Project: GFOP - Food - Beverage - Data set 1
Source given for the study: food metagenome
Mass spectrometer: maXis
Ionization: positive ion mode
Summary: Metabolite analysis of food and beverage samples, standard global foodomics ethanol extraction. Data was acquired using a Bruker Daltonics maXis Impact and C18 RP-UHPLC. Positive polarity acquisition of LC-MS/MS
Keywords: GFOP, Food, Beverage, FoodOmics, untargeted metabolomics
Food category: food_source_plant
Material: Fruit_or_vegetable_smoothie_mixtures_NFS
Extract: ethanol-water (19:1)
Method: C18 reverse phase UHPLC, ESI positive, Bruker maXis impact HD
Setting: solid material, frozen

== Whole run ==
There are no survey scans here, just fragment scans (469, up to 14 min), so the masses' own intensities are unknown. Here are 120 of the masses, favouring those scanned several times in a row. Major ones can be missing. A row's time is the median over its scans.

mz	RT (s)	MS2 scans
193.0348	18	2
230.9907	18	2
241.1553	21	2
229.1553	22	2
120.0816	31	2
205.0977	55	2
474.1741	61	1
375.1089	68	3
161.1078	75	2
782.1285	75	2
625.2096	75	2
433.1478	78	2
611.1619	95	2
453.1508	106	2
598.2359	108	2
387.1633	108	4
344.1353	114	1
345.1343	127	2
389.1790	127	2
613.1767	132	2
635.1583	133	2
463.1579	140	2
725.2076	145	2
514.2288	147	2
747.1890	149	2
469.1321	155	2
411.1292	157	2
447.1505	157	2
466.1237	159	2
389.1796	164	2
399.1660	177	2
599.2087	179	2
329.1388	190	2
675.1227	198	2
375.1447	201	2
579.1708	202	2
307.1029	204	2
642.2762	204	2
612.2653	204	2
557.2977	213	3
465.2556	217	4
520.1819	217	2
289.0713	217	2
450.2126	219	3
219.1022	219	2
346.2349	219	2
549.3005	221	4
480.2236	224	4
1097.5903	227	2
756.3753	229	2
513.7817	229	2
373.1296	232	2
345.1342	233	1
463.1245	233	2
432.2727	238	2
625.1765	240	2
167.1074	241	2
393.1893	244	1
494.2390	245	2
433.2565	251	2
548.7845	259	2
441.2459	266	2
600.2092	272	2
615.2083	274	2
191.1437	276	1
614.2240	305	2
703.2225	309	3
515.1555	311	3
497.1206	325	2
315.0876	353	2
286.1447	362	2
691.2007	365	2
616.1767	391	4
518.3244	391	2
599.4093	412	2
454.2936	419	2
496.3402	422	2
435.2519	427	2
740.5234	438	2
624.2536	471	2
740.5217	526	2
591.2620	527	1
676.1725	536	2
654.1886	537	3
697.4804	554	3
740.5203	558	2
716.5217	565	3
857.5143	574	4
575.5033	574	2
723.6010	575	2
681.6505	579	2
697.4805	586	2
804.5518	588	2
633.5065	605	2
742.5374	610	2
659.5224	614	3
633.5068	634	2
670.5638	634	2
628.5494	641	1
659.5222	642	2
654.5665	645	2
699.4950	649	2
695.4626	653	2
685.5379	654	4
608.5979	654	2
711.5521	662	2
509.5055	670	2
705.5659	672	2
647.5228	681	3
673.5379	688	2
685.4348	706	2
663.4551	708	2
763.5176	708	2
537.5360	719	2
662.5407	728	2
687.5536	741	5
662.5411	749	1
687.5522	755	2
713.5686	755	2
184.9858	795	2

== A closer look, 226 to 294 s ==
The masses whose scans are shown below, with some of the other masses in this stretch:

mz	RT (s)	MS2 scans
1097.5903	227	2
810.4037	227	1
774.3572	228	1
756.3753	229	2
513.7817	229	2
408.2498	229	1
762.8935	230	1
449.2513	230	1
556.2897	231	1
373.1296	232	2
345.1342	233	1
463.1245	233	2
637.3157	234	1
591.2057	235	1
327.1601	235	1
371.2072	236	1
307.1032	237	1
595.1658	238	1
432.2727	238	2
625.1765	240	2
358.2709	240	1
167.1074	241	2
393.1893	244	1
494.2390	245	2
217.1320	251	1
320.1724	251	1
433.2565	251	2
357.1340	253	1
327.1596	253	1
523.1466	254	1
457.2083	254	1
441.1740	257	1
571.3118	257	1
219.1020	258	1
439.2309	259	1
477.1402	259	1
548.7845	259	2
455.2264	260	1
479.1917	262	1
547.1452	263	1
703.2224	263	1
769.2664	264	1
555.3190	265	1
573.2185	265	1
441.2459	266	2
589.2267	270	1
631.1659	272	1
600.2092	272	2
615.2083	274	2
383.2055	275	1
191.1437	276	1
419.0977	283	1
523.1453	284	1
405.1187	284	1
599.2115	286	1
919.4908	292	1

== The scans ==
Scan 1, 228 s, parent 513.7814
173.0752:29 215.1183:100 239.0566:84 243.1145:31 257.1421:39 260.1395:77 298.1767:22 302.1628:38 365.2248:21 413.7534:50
No annotation.

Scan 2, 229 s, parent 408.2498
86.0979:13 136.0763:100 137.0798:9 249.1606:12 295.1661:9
[M+H]+ of C21H33N3O5; a weak lead is Tyr-Leu-Ile, CCC(C)C(NC(=O)C(CC(C)C)NC(=O)C(N)Cc1ccc(O)cc1)C(=O)O or something close to it. (p = 0.52).
Fragment ions:
  295.1661 = C15H23N2O4+
  249.1606 = C14H21N2O2+
  136.0763 = C8H10NO+
Candidates for C21H33N3O5 [M+H]+, with the chance of each:
  0.04 Tyr-Leu-Leu, CC(C)CC(NC(=O)C(CC(C)C)NC(=O)C(N)Cc1ccc(O)cc1)C(=O)O
  0.04 Tyr-Leu-Ile, CCC(C)C(NC(=O)C(CC(C)C)NC(=O)C(N)Cc1ccc(O)cc1)C(=O)O
  0.03 Neurotensin 11-13, CCC(C)C(NC(=O)C(N)Cc1ccc(O)cc1)C(=O)NC(CC(C)C)C(=O)O
  0.03 Leu-Tyr-Ile, CCC(C)C(NC(=O)C(Cc1ccc(O)cc1)NC(=O)C(N)CC(C)C)C(=O)O
  0.86 something else

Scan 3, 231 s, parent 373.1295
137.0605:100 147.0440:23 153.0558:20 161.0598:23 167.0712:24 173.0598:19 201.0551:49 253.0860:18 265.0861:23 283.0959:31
Ion C20H21O7+, likely [M+H]+ of C20H20O7; structure open. (p = 0.74).
Fragment ions:
  265.0861 = C17H13O3+
  253.0860 = C16H13O3+
  201.0551 = C12H9O3+
  173.0598 = C11H9O2+
  167.0712 = C9H11O3+
  161.0598 = C10H9O2+
  153.0558 = C8H9O3+
  147.0440 = C9H7O2+
  137.0605 = C8H9O2+

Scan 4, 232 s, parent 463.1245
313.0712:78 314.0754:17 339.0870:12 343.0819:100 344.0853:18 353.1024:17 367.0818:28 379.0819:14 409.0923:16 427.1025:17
[M+H]+ of C22H22O11. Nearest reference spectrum Isoscoparin, O(C)c1cc(-c2cc(=O)c3c(O)c(C4OC(CO)C(O)C(O)C4O)c(O)cc3o2)ccc1O; the fit is partial, so an isomer is as likely. The spectrum does not separate it from Swertiajaponin (COc1cc2oc(-c3ccc(O)c(O)c3)cc(=O)c2c(O)c1C1OC(CO)C(O)C(O)C1O).
Fragment ions:
  427.1025 = C22H19O9+ loss of 2 H2O
  409.0923 = C22H17O8+ loss of 3 H2O
  379.0819 = C21H15O7+
  367.0818 = C20H15O7+
  353.1024 = C20H17O6+
  343.0819 = C18H15O7+
  339.0870 = C19H15O6+
  313.0712 = C17H13O6+

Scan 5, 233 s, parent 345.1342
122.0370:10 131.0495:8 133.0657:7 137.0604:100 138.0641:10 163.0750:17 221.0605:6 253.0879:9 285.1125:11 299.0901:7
Ion C19H21O6+, likely [M+H]+ of C19H20O6; structure open. (p = 0.79).
Fragment ions:
  285.1125 = C17H17O4+ loss of C2H4O2
  253.0879 = C16H13O3+ loss of C3H8O3
  137.0604 = C8H9O2+
  133.0657 = C9H9O+
  131.0495 = C9H7O+

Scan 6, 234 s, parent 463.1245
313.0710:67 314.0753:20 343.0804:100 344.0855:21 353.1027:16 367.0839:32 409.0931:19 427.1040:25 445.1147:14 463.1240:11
Ion formula C22H23O11+; adduct and structure open. (p = 1.00).
Fragment ions:
  463.1240 = C22H23O11+ (precursor)
  445.1147 = C22H21O10+ loss of H2O
  427.1040 = C22H19O9+ loss of 2 H2O
  409.0931 = C22H17O8+ loss of 3 H2O
  367.0839 = C20H15O7+
  353.1027 = C20H17O6+
  313.0710 = C17H13O6+

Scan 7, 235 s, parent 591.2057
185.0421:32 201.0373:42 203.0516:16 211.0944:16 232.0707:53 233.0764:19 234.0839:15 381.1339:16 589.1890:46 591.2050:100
[M+Na]+ of C27H36O13; a weak lead is Guaiacylglycerol beta-sinapyl ether 7-O-glucoside, COc1cc(C(OC2OC(CO)C(O)C(O)C2O)C(CO)Oc2c(OC)cc(C=CCO)cc2OC)ccc1O or something close to it. (p = 0.51).
Fragment ions:
  591.2050 = C27H36NaO13+ (precursor)
  381.1339 = C20H22NaO6+
  232.0707 = C11H13NaO4+•
  211.0944 = C9H16NaO4+
  201.0373 = C6H10NaO6+
  185.0421 = C6H10NaO5+
Candidates for C27H36O13 [M+Na]+, with the chance of each:
  0.41 Guaiacylglycerol beta-sinapyl ether 7-O-glucoside, COc1cc(C(OC2OC(CO)C(O)C(O)C2O)C(CO)Oc2c(OC)cc(C=CCO)cc2OC)ccc1O
  0.18 Citrusin B, COc1cc(C(O)C(CO)Oc2c(OC)cc(C=CCO)cc2OC)ccc1OC1OC(CO)C(O)C(O)C1O
  0.06 COc1cc(C(O)C(COC2OC(CO)C(O)C(O)C2O)Oc2c(OC)cc(CC=CO)cc2OC)ccc1O
  0.04 COc1cc(C=CCO)ccc1OC(CO)C(OC1OC(CO)C(O)C(O)C1O)c1cc(OC)c(O)c(OC)c1
  0.31 something else

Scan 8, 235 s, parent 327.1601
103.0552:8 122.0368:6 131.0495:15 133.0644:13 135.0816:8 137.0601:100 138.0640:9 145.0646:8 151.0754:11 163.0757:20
Ion formula C20H23O4+; adduct and structure open. (p = 1.00).
Fragment ions:
  163.0757 = C10H11O2+
  151.0754 = C9H11O2+
  145.0646 = C10H9O+
  137.0601 = C8H9O2+
  135.0816 = C9H11O+
  133.0644 = C9H9O+
  131.0495 = C9H7O+
  103.0552 = C8H7+

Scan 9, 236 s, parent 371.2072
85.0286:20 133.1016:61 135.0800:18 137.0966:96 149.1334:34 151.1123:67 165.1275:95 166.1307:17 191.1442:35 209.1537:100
Ion C19H31O7+, likely [M+H]+ of C19H30O7; structure open. (p = 0.88).
Fragment ions:
  209.1537 = C13H21O2+
  191.1442 = C13H19O+
  165.1275 = C11H17O+
  151.1123 = C10H15O+
  149.1334 = C11H17+
  137.0966 = C9H13O+
  133.1016 = C10H13+
  85.0286 = C4H5O2+

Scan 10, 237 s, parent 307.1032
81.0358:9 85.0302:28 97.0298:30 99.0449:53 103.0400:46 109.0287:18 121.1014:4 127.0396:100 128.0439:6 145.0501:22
Ion formula C12H19O9+; adduct and structure open. (p = 1.00).
Fragment ions:
  145.0501 = C6H9O4+
  127.0396 = C6H7O3+
  121.1014 = C9H13+
  109.0287 = C6H5O2+
  103.0400 = C4H7O3+
  99.0449 = C5H7O2+
  97.0298 = C5H5O2+

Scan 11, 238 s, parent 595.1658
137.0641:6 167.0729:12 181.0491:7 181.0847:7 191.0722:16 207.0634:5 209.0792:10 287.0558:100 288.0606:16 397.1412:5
Ion formula C27H31O15+; adduct and structure open. (p = 1.00).
Fragment ions:
  287.0558 = C15H11O6+

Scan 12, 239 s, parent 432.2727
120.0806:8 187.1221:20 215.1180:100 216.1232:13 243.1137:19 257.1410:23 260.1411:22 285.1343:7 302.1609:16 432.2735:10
Low-mass fragments fit 120.0806 C8H10N+.

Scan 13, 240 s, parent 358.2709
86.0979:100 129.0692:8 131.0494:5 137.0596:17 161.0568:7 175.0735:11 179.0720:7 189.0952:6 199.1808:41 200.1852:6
Ion formula C18H36N3O4+; adduct and structure open. This scan alone may not settle the call.

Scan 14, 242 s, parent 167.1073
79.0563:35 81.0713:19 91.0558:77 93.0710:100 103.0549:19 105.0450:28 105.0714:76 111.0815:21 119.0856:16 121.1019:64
Ion formula C10H15O2+; adduct and structure open. Another ion of the same compound would help confirm this.

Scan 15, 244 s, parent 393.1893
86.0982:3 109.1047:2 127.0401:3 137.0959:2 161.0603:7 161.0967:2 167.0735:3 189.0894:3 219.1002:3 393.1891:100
Low-mass fragments fit 127.0401 C6H7O3+.

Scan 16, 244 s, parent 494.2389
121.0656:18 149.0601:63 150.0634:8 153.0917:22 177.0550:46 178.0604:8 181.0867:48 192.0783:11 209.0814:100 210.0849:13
Ion C25H36NO9+, likely [M+NH4]+ of C25H32O9; structure open. (p = 0.98).
Fragment ions:
  209.0814 = C11H13O4+
  192.0783 = C11H12O3+•
  181.0867 = C10H13O3+
  177.0550 = C10H9O3+
  153.0917 = C9H13O2+
  149.0601 = C9H9O2+
  121.0656 = C8H9O+
Candidates for C25H32O9 [M+NH4]+, with the chance of each:
  0.12 COc1cc(C(OC(C)=O)C(C)Oc2c(OC)cc(C=CCO)cc2OC)cc(OC)c1OC
  0.88 something else

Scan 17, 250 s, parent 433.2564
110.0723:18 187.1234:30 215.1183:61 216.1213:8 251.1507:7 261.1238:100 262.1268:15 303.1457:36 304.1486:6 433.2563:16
Ion C21H33N6O4+, likely [M+H]+ of C21H32N6O4; structure open. (p = 0.91).
Fragment ions:
  433.2563 = C21H33N6O4+ (precursor)
  303.1457 = C15H19N4O3+
  261.1238 = C14H17N2O3+
  251.1507 = C12H19N4O2+
  215.1183 = C13H15N2O+
  187.1234 = C12H15N2+
  110.0723 = C5H8N3+

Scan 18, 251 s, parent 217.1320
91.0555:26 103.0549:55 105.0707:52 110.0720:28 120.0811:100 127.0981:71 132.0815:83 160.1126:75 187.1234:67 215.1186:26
Low-mass fragments fit 160.1126 C11H14N+, 120.0811 C8H10N+, 105.0707 C8H9+, 91.0555 C7H7+. Often a marker: 120.0811 (phenylalanine immonium), 91.0555 (benzyl or tropylium); isomers are possible.

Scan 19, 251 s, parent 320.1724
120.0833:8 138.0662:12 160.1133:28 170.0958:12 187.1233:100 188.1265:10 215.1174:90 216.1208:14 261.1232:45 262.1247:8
Formula candidates: C15H22N5O3+ 0.20. Low-mass fragments fit 138.0662 C6H8N3O+.

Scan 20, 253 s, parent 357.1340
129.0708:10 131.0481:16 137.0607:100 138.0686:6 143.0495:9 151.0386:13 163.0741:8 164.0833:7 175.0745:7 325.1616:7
Ion formula C20H21O6+; adduct and structure open. (p = 0.99). Class: Furanoid lignans.
Fragment ions:
  143.0495 = C10H7O+
  137.0607 = C8H9O2+
  129.0708 = C10H9+

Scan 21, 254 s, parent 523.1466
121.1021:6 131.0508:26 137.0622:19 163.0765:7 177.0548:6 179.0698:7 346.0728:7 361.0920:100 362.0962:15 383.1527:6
Ion formula C24H27O13+; adduct and structure open. (p = 0.99).
Fragment ions:
  361.0920 = C18H17O8+
  177.0548 = C10H9O3+
  163.0765 = C10H11O2+
  121.1021 = C9H13+

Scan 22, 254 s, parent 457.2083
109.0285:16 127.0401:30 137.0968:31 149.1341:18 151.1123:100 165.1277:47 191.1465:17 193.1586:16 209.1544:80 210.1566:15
Ion C22H33O10+, likely [M+H]+ of C22H32O10; structure open. (p = 0.93). Class: Fatty Acyls.
Fragment ions:
  209.1544 = C13H21O2+
  193.1586 = C13H21O+
  165.1277 = C11H17O+
  151.1123 = C10H15O+
  149.1341 = C11H17+
  137.0968 = C9H13O+
  127.0401 = C6H7O3+
  109.0285 = C6H5O2+
Candidates for C22H32O10 [M+H]+, with the chance of each:
  0.15 CC1=CC(=O)CC(C)(C)C1C=CC(C)OC1OC(COC(=O)CC(=O)O)C(O)C(O)C1O (in silico)
  0.85 something else

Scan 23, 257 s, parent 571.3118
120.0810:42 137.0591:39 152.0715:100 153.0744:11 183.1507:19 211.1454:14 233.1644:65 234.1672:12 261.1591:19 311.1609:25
Low-mass fragments fit 152.0715 C8H10NO2+, 120.0810 C8H10N+. Often a marker: 120.0810 (phenylalanine immonium); isomers are possible.

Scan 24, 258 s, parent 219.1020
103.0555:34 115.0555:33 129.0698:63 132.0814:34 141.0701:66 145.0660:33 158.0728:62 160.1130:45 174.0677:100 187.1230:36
Precursor ion composition C13H15O3+; no structure assigned.
Fragment ions:
  174.0677 = C11H10O2+•
  158.0728 = C11H10O+•
  145.0660 = C10H9O+ loss of C3H6O2
  141.0701 = C11H9+ loss of C2H6O3
  129.0698 = C10H9+ loss of C3H6O3
  115.0555 = C9H7+
  103.0555 = C8H7+

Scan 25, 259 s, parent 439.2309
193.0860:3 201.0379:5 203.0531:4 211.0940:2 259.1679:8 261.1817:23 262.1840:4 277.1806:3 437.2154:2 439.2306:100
Ion C21H36NaO8+, likely [M+Na]+ of C21H36O8; structure open.

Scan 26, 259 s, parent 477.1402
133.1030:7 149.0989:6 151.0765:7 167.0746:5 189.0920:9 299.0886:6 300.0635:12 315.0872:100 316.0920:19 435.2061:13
[M+H]+ of C23H24O11; probably cirsimarin, COc1cc2oc(-c3ccc(OC4OC(CO)C(O)C(O)C4O)cc3)cc(=O)c2c(O)c1OC or a near isomer. (p = 0.76).
Fragment ions:
  315.0872 = C17H15O6+
  300.0635 = C16H12O6+•
  189.0920 = C12H13O2+
  151.0765 = C9H11O2+

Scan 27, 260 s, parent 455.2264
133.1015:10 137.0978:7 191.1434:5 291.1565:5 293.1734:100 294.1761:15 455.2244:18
Ion C21H36NaO9+, likely [M+Na]+ of C21H36O9; structure open. (p = 0.95).
Fragment ions:
  455.2244 = C21H36NaO9+ (precursor)
  293.1734 = C15H26NaO4+
  291.1565 = C15H24NaO4+
  191.1434 = C13H19O+
  133.1015 = C10H13+

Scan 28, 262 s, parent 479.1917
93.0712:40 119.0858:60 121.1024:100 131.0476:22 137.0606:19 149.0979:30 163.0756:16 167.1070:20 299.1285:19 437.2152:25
Best ion formula, uncertain: C24H31O10+. (p = 0.80).
Fragment ions:
  299.1285 = C18H19O4+
  167.1070 = C10H15O2+
  163.0756 = C10H11O2+
  137.0606 = C8H9O2+
  121.1024 = C9H13+
  119.0858 = C9H11+
  93.0712 = C7H9+

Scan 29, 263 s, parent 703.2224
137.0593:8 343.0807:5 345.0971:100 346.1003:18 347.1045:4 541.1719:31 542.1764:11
Ion C34H39O16+, likely [M+H]+ of C34H38O16; structure open. (p = 0.83). Class: Flavonoids.
Fragment ions:
  541.1719 = C28H29O11+
  345.0971 = C18H17O7+
  137.0593 = C8H9O2+

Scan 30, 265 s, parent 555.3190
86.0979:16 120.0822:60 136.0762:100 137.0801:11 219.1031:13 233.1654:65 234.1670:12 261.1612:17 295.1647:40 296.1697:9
Best ion formula, uncertain: C30H43N4O6+. (p = 0.82).
Fragment ions:
  261.1612 = C15H21N2O2+
  233.1654 = C14H21N2O+
  219.1031 = C13H15O3+
  136.0762 = C8H10NO+
  120.0822 = C8H10N+
Candidates for C30H42N4O6 [M+H]+, with the chance of each:
  0.04 CCC(C)C(NC(=O)C(N)Cc1ccccc1)C(=O)NC(Cc1ccc(O)cc1)C(=O)NC(CC(C)C)C(=O)O (in silico)
  0.03 CCC(C)C(NC(=O)C(Cc1ccc(O)cc1)NC(=O)C(NC(=O)C(N)Cc1ccccc1)C(C)CC)C(=O)O (in silico)
  0.03 CC(C)CC(NC(=O)C(Cc1ccc(O)cc1)NC(=O)C(CC(C)C)NC(=O)C(N)Cc1ccccc1)C(=O)O (in silico)
  0.90 something else

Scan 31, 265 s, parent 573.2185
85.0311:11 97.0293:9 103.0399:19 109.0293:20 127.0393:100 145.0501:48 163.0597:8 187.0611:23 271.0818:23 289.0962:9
Ion C26H37O14+, likely [M+H]+ of C26H36O14; structure open. (p = 0.71).
Fragment ions:
  271.0818 = C12H15O7+
  187.0611 = C8H11O5+
  145.0501 = C6H9O4+
  127.0393 = C6H7O3+
  109.0293 = C6H5O2+
  103.0399 = C4H7O3+
  97.0293 = C5H5O2+

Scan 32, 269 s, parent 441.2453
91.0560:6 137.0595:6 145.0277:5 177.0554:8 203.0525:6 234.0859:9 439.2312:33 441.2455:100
Ion formula C21H38NaO8+; adduct and structure open. This scan alone may not settle the call.

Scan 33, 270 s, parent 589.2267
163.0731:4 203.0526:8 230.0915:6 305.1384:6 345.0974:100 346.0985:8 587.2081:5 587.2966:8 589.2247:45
Best ion formula, uncertain: C28H38NaO12+. (p = 0.66).
Fragment ions:
  589.2247 = C28H38NaO12+ (precursor)
  203.0526 = C6H12NaO6+
  163.0731 = C8H12NaO2+

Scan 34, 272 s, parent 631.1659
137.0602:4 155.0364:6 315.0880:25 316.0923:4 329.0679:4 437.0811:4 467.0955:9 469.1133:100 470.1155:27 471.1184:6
Best ion formula, uncertain: C30H31O15+. (p = 0.67).
Fragment ions:
  469.1133 = C24H21O10+
  315.0880 = C17H15O6+
  137.0602 = C8H9O2+

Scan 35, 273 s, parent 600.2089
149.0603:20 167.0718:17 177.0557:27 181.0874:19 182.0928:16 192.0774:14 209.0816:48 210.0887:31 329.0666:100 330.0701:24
Ion C30H34NO12+, likely [M+NH4]+ of C30H30O12; structure open. (p = 0.91).
Fragment ions:
  329.0666 = C17H13O7+
  210.0887 = C11H14O4+•
  209.0816 = C11H13O4+
  181.0874 = C10H13O3+
  177.0557 = C10H9O3+
  167.0718 = C9H11O3+
  149.0603 = C9H9O2+
Candidates for C30H30O12 [M+NH4]+, with the chance of each:
  0.11 COc1cc(C(OC)C(COC(C)=O)Oc2c(OC)cc(-c3cc(=O)c4c(O)cc(O)cc4o3)cc2OC)ccc1O
  0.89 something else

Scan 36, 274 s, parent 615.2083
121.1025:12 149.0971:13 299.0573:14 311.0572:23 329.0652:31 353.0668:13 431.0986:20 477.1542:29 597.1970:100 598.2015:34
Ion C31H35O13+, likely [M+H]+ of C31H34O13; structure open. (p = 0.96).
Fragment ions:
  597.1970 = C31H33O12+ loss of H2O
  477.1542 = C27H25O8+
  431.0986 = C21H19O10+
  353.0668 = C19H13O7+
  311.0572 = C17H11O6+
  299.0573 = C16H11O6+
  149.0971 = C10H13O+
  121.1025 = C9H13+

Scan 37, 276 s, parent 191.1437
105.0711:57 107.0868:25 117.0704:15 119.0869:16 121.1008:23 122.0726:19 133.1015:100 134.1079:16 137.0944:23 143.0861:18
Ion formula C13H19O+; adduct and structure open. (p = 1.00).
Fragment ions:
  143.0861 = C11H11+
  133.1015 = C10H13+ loss of C3H6O
  122.0726 = C8H10O+•
  121.1008 = C9H13+ loss of C4H6O
  119.0869 = C9H11+ loss of C4H8O
  117.0704 = C9H9+ loss of C4H10O
  107.0868 = C8H11+ loss of C5H8O
  105.0711 = C8H9+ loss of C5H10O

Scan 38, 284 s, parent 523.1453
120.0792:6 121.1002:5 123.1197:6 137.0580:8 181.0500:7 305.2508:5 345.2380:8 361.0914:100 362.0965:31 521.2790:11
Ion C24H27O13+, likely [M+H]+ of C24H26O13; structure open. (p = 0.85).
Fragment ions:
  361.0914 = C18H17O8+
  181.0500 = C9H9O4+

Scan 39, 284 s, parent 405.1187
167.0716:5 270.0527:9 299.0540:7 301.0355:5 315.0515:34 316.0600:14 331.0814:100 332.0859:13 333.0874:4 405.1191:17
Ion C20H21O9+, likely [M+H]+ of C20H20O9; structure open. (p = 0.91).
Fragment ions:
  405.1191 = C20H21O9+ (precursor)
  331.0814 = C17H15O7+ loss of C3H6O2
  316.0600 = C16H12O7+•
  315.0515 = C16H11O7+ loss of C4H10O2
  301.0355 = C15H9O7+
  167.0716 = C9H11O3+

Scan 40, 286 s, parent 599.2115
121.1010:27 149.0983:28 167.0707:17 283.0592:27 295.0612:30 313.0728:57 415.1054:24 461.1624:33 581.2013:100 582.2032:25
Ion C31H35O12+, likely [M+H]+ of C31H34O12; structure open. (p = 0.94). Class: Flavonoids.
Fragment ions:
  581.2013 = C31H33O11+ loss of H2O
  461.1624 = C27H25O7+
  415.1054 = C21H19O9+
  313.0728 = C17H13O6+
  295.0612 = C17H11O5+
  167.0707 = C9H11O3+
  121.1010 = C9H13+

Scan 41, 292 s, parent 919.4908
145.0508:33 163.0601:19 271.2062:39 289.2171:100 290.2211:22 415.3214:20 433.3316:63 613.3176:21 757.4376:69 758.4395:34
Ion formula C45H75O19+; adduct and structure open. (p = 0.95).
Fragment ions:
  757.4376 = C39H65O14+
  433.3316 = C27H45O4+
  415.3214 = C27H43O3+
  289.2171 = C19H29O2+
  271.2062 = C19H27O+
  163.0601 = C6H11O5+
  145.0508 = C6H9O4+

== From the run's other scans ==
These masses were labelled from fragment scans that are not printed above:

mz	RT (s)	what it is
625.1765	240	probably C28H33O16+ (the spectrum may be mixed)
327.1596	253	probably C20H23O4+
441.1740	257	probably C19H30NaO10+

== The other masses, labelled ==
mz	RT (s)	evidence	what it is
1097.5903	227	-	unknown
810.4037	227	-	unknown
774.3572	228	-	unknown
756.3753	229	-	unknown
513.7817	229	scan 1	unknown
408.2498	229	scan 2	tentatively Tyr-Leu-Ile or an isomer, C21H33N3O5 [M+H]+
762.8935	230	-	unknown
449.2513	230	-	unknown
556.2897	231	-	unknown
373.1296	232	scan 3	probably C20H20O7 [M+H]+
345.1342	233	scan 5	probably C19H20O6 [M+H]+
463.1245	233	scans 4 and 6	tentatively Isoscoparin or an isomer, C22H22O11 [M+H]+
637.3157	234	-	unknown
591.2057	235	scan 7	tentatively Guaiacylglycerol beta-sinapyl ether 7-O-glucoside or an isomer, C27H36O13 [M+Na]+
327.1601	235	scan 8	C20H23O4+
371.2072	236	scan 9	probably C19H30O7 [M+H]+
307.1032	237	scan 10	C12H19O9+
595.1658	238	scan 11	C27H31O15+
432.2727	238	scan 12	unknown
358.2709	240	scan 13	probably C18H36N3O4+
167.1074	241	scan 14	probably C10H15O2+
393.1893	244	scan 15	unknown
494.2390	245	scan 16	probably C25H32O9 [M+NH4]+
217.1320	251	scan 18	unknown
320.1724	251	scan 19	unknown
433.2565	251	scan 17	probably C21H32N6O4 [M+H]+
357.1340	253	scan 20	C20H21O6+
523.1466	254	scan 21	C24H27O13+
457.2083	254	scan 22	probably C22H32O10 [M+H]+
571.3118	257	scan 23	unknown
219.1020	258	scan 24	C13H15O3+
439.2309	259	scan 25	probably C21H36O8 [M+Na]+
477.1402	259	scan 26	likely cirsimarin or an isomer, C23H24O11 [M+H]+
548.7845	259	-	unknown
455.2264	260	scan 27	probably C21H36O9 [M+Na]+
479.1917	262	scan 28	tentatively C24H31O10+
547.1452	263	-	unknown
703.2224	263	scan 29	probably C34H38O16 [M+H]+
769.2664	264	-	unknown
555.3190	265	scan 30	tentatively C30H43N4O6+
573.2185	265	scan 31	probably C26H36O14 [M+H]+
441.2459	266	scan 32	probably C21H38NaO8+
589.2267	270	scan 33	tentatively C28H38NaO12+
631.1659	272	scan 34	tentatively C30H31O15+
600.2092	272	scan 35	probably C30H30O12 [M+NH4]+
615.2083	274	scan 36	probably C31H34O13 [M+H]+
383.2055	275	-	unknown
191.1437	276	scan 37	C13H19O+
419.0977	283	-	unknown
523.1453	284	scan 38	probably C24H26O13 [M+H]+
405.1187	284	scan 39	probably C20H20O9 [M+H]+
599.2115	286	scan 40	probably C31H34O12 [M+H]+
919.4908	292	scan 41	C45H75O19+